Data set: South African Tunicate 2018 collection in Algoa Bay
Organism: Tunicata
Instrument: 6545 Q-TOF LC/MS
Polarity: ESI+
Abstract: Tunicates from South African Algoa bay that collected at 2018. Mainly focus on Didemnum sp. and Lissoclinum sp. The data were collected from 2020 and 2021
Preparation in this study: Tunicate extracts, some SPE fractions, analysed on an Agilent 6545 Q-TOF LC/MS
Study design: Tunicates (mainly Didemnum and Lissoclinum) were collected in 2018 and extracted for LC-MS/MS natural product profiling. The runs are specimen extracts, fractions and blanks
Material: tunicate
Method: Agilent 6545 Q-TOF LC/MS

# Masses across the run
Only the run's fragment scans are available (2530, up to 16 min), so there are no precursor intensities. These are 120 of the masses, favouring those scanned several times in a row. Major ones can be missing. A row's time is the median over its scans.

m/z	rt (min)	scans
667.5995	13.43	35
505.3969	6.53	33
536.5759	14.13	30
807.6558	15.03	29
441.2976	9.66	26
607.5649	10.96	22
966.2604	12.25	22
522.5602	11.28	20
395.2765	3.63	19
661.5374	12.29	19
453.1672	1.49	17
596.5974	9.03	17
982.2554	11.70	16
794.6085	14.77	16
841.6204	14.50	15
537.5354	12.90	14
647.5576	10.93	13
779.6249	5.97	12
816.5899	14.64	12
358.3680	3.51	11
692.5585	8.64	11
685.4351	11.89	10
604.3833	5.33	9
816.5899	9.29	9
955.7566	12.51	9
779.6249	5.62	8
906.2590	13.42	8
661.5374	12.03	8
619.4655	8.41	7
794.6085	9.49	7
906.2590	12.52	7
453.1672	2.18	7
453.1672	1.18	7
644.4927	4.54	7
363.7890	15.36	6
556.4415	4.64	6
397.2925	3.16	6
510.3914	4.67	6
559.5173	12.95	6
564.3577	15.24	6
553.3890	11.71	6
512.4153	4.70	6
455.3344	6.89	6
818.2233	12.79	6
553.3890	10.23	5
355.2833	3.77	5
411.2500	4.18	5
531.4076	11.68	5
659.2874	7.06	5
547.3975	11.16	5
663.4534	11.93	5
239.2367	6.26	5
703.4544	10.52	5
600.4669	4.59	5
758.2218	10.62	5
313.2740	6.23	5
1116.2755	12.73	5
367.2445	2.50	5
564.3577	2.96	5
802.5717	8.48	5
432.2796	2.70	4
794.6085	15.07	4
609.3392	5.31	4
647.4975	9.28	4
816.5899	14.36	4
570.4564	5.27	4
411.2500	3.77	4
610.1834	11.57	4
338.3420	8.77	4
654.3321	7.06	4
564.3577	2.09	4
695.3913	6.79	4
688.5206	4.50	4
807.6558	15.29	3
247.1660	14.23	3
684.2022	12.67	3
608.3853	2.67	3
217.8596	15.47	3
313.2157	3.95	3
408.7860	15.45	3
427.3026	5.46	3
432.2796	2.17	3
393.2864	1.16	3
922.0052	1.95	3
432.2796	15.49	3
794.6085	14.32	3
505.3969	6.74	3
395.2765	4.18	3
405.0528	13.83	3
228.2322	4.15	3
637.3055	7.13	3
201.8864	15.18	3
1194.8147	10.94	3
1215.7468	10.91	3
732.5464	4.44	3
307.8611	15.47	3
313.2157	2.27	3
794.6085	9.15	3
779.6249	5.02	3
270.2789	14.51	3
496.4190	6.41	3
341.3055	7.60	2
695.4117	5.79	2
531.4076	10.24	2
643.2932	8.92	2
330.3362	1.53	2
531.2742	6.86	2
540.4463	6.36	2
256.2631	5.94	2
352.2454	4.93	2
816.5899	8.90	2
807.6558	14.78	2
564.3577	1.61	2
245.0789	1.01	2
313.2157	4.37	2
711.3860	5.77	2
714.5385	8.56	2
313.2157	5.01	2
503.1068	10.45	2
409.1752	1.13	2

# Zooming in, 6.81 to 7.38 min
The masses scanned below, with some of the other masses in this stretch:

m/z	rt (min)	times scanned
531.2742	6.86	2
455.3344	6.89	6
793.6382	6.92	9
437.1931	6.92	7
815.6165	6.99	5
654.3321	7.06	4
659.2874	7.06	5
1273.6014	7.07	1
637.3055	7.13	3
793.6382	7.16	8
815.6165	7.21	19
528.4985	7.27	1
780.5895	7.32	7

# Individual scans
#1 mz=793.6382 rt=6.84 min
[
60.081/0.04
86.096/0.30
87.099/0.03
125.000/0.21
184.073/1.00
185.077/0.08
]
Ion C43H90N2O8P+, likely [M+NH4]+ of C43H86NO8P; structure open.
Peak formulas, by exact mass: 60.081 = C3H10N+ | 86.096 = C5H12N+ | 125.000 = C2H6O4P+ | 184.073 = C5H15NO4P+

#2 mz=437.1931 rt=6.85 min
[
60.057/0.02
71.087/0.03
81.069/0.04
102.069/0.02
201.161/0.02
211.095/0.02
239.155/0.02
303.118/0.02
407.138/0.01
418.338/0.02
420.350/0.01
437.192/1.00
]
Best ion formula, uncertain: C24H30NaO6+. A better scan would help confirm this.

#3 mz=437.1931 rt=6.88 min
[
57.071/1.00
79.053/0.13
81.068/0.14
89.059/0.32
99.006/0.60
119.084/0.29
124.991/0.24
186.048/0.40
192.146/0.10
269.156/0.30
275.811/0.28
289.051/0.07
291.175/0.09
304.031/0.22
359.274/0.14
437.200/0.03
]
Best ion formula, uncertain: C24H30NaO6+. A better scan would help confirm this.

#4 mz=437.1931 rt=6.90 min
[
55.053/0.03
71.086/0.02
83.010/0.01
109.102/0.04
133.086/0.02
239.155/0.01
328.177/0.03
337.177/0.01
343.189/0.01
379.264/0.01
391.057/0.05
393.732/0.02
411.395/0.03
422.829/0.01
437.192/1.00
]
Best ion formula, uncertain: C24H30NaO6+. A better scan would help confirm this.

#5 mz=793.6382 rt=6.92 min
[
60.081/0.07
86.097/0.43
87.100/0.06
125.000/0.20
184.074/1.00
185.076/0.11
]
Ion C43H90N2O8P+, likely [M+NH4]+ of C43H86NO8P; structure open. Class: Glycerophospholipids.
Peak formulas, by exact mass: 60.081 = C3H10N+ | 86.097 = C5H12N+ | 125.000 = C2H6O4P+ | 184.074 = C5H15NO4P+

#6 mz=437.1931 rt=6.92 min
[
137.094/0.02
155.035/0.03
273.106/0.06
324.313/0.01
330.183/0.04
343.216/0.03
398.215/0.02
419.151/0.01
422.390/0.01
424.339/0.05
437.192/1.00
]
Best ion formula, uncertain: C24H30NaO6+. A better scan would help confirm this.

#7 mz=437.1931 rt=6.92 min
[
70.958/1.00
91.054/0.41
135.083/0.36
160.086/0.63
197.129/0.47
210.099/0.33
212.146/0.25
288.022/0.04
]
Best ion formula, uncertain: C24H30NaO6+. A better scan would help confirm this.

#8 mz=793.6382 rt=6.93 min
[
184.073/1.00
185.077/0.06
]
Ion C43H90N2O8P+, likely [M+NH4]+ of C43H86NO8P; structure open. A better scan would help confirm this.
Peak formulas, by exact mass: 184.073 = C5H15NO4P+

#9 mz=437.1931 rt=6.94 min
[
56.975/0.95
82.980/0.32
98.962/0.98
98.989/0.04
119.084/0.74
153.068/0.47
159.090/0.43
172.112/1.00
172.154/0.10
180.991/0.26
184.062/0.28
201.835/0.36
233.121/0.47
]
Best ion formula, uncertain: C24H30NaO6+. A better scan would help confirm this. Much of the strong signal is not assigned to this ion.

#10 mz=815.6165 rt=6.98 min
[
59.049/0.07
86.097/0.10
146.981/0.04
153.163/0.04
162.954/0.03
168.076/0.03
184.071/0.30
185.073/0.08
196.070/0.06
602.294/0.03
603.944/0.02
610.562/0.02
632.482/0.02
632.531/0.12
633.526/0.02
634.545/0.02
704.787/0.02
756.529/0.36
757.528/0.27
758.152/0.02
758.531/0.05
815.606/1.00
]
Small ions: 86.097 C5H12N+, 59.049 C3H7O+. Formula: undetermined. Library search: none.

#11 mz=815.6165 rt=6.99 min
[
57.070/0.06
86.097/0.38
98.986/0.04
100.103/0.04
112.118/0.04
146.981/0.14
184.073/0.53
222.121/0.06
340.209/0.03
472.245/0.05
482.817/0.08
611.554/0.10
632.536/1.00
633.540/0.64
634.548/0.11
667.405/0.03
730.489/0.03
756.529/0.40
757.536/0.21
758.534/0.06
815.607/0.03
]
Small ions: 86.097 C5H12N+, 57.070 C4H9+. Formula: undetermined. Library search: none.

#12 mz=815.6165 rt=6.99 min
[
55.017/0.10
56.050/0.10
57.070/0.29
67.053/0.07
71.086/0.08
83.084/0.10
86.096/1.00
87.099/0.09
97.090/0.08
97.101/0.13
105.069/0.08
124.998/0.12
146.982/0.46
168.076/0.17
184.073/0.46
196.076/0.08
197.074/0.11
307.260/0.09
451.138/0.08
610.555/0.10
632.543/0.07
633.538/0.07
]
Small ions: 168.076 C7H10N3O2+, 97.101 C7H13+, 86.096 C5H12N+, 71.086 C5H11+, 57.070 C4H9+, 56.050 C3H6N+, 55.017 C3H3O+. Formula: undetermined. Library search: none.

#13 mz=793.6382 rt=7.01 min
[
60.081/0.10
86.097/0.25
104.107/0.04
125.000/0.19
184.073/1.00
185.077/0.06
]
Ion C43H90N2O8P+, likely [M+NH4]+ of C43H86NO8P; structure open.
Peak formulas, by exact mass: 60.081 = C3H10N+ | 86.097 = C5H12N+ | 125.000 = C2H6O4P+ | 184.073 = C5H15NO4P+

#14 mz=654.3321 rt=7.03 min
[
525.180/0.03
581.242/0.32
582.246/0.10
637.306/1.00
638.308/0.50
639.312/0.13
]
Ion C33H54NO8P2+, likely [M+NH4]+ of C33H50O8P2; structure open. A better scan would help confirm this.
Ranked candidates for C33H50O8P2 [M+NH4]+: 0.29 CC(C)(C)c1ccc(OP2(=O)OCC3(CO2)COP(=O)(Oc2ccc(C(C)(C)C)cc2C(C)(C)C)OC3)c(C(C)(C)C)c1 | 0.71 something else
Peak formulas, by exact mass: 581.242 = C29H43O8P2+ (loss of C4H11N) | 637.306 = C33H51O8P2+ (loss of NH3)

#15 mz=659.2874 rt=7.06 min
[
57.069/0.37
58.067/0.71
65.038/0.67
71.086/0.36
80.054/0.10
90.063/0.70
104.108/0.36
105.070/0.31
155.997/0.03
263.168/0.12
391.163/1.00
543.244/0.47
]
Elutes with scan 14, and together they fit one molecule, C33H50O8P2, as [M+NH4]+ there and [M+Na]+ here. The ion is then C33H50NaO8P2+.
Peak formulas, by exact mass: 57.069 = C4H9+ | 65.038 = C5H5+ | 71.086 = C5H11+ | 105.070 = C8H9+ | 543.244 = C30H41O5P2+

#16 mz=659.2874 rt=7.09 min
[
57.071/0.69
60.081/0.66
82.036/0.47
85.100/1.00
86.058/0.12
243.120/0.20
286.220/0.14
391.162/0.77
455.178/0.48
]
Comes out with scan 14, and together they fit one molecule, C33H50O8P2, as [M+NH4]+ there and [M+Na]+ here. Going by this scan only: Small ions: 60.081 C3H10N+, 57.071 C4H9+. Formula: undetermined. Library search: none.

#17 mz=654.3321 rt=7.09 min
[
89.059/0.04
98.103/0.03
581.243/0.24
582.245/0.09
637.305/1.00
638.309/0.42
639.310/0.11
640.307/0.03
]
Ion C33H54NO8P2+, likely [M+NH4]+ of C33H50O8P2; structure open. A better scan would help confirm this.
Ranked candidates for C33H50O8P2 [M+NH4]+: 0.29 CC(C)(C)c1ccc(OP2(=O)OCC3(CO2)COP(=O)(Oc2ccc(C(C)(C)C)cc2C(C)(C)C)OC3)c(C(C)(C)C)c1 | 0.71 something else
Peak formulas, by exact mass: 581.243 = C29H43O8P2+ (loss of C4H11N) | 637.305 = C33H51O8P2+ (loss of NH3)

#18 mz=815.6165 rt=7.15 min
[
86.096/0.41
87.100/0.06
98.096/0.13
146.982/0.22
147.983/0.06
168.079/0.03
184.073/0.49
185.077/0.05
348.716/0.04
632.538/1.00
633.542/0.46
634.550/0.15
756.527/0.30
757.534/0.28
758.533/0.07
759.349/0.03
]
Small ions: 98.096 C6H12N+, 86.096 C5H12N+. Formula: undetermined. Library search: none.

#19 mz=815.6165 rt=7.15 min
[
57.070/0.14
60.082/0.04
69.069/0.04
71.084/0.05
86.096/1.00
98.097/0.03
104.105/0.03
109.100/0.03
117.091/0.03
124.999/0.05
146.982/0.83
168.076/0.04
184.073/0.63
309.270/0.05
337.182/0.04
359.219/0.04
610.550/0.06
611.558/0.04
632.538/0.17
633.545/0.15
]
Small ions: 86.096 C5H12N+, 57.070 C4H9+. Formula: undetermined. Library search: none.

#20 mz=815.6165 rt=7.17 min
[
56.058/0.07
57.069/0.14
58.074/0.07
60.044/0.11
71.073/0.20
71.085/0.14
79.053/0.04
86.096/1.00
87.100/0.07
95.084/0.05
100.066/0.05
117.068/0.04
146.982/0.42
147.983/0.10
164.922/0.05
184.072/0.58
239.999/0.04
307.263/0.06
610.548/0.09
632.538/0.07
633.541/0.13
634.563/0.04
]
Small ions: 86.096 C5H12N+, 71.085 C5H11+, 60.044 C2H6NO+, 57.069 C4H9+. Formula: undetermined. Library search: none.

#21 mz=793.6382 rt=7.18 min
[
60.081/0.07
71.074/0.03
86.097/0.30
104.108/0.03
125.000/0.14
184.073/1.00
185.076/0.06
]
Ion C43H90N2O8P+, likely [M+NH4]+ of C43H86NO8P; structure open.
Peak formulas, by exact mass: 60.081 = C3H10N+ | 86.097 = C5H12N+ | 125.000 = C2H6O4P+ | 184.073 = C5H15NO4P+

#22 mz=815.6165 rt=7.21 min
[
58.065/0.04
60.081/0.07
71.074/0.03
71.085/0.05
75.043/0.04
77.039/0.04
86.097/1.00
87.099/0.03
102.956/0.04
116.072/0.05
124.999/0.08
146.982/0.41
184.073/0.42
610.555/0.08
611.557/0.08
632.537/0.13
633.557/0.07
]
Small ions: 86.097 C5H12N+, 60.081 C3H10N+. Formula: undetermined. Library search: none.

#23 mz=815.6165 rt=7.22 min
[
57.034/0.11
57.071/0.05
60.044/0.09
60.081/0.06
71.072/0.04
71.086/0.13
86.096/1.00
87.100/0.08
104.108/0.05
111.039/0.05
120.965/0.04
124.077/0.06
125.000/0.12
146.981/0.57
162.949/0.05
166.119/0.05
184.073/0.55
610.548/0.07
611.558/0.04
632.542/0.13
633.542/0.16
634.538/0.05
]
Small ions: 86.096 C5H12N+, 71.086 C5H11+, 60.081 C3H10N+, 60.044 C2H6NO+, 57.071 C4H9+, 57.034 C3H5O+. Formula: undetermined. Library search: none.

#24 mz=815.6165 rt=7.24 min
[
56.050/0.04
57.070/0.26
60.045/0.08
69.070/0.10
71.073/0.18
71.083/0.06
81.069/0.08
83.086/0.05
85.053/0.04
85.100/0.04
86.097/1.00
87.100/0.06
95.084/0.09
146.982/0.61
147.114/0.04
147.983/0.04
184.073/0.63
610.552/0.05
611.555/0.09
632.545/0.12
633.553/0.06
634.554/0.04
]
Small ions: 86.097 C5H12N+, 83.086 C6H11+, 81.069 C6H9+, 69.070 C5H9+, 60.045 C2H6NO+, 57.070 C4H9+. Formula: undetermined. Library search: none.

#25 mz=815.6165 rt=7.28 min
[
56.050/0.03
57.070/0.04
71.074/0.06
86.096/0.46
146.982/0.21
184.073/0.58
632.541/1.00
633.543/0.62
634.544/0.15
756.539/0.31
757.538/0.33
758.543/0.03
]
Precursor loses C3H9N to 756.539. Small ions: 86.096 C5H12N+. Formula: undetermined. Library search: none.

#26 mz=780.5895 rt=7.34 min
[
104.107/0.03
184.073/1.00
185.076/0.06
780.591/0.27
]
Best ion formula, uncertain: C45H83NO7P+.
Peak formulas, by exact mass: 184.073 = C5H15NO4P+ | 780.591 = C45H83NO7P+ (precursor)

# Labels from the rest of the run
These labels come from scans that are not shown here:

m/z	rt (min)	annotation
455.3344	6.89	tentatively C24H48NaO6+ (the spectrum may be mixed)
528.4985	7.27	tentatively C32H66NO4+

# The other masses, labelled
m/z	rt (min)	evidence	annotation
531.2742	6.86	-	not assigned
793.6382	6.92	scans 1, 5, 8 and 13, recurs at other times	probably C43H86NO8P [M+NH4]+ (perhaps background, or a peak's tail)
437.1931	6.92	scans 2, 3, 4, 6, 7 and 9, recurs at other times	tentatively C24H30NaO6+ (perhaps background, or a peak's tail)
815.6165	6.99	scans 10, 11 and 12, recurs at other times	not assigned (perhaps background, or a peak's tail)
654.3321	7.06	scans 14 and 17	probably C33H50O8P2 [M+NH4]+
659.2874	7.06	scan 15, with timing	probably [M+Na]+ of the molecule that gives 654.3321 (C33H50O8P2)
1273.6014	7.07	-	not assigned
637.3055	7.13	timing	probably [M+H]+ of the molecule that gives 654.3321 (C33H50O8P2)
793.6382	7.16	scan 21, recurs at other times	probably C43H86NO8P [M+NH4]+ (perhaps background, or a peak's tail)
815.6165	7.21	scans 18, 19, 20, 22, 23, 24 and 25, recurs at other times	not assigned (perhaps background, or a peak's tail)
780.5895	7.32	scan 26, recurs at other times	tentatively C45H83NO7P+ (perhaps background, or a peak's tail)

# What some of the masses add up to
- At 7.06 min, 3 masses probably come from one molecule, C33H50O8P2: 654.3321 [M+NH4]+, 637.3055 [M+H]+ and 659.2874 [M+Na]+.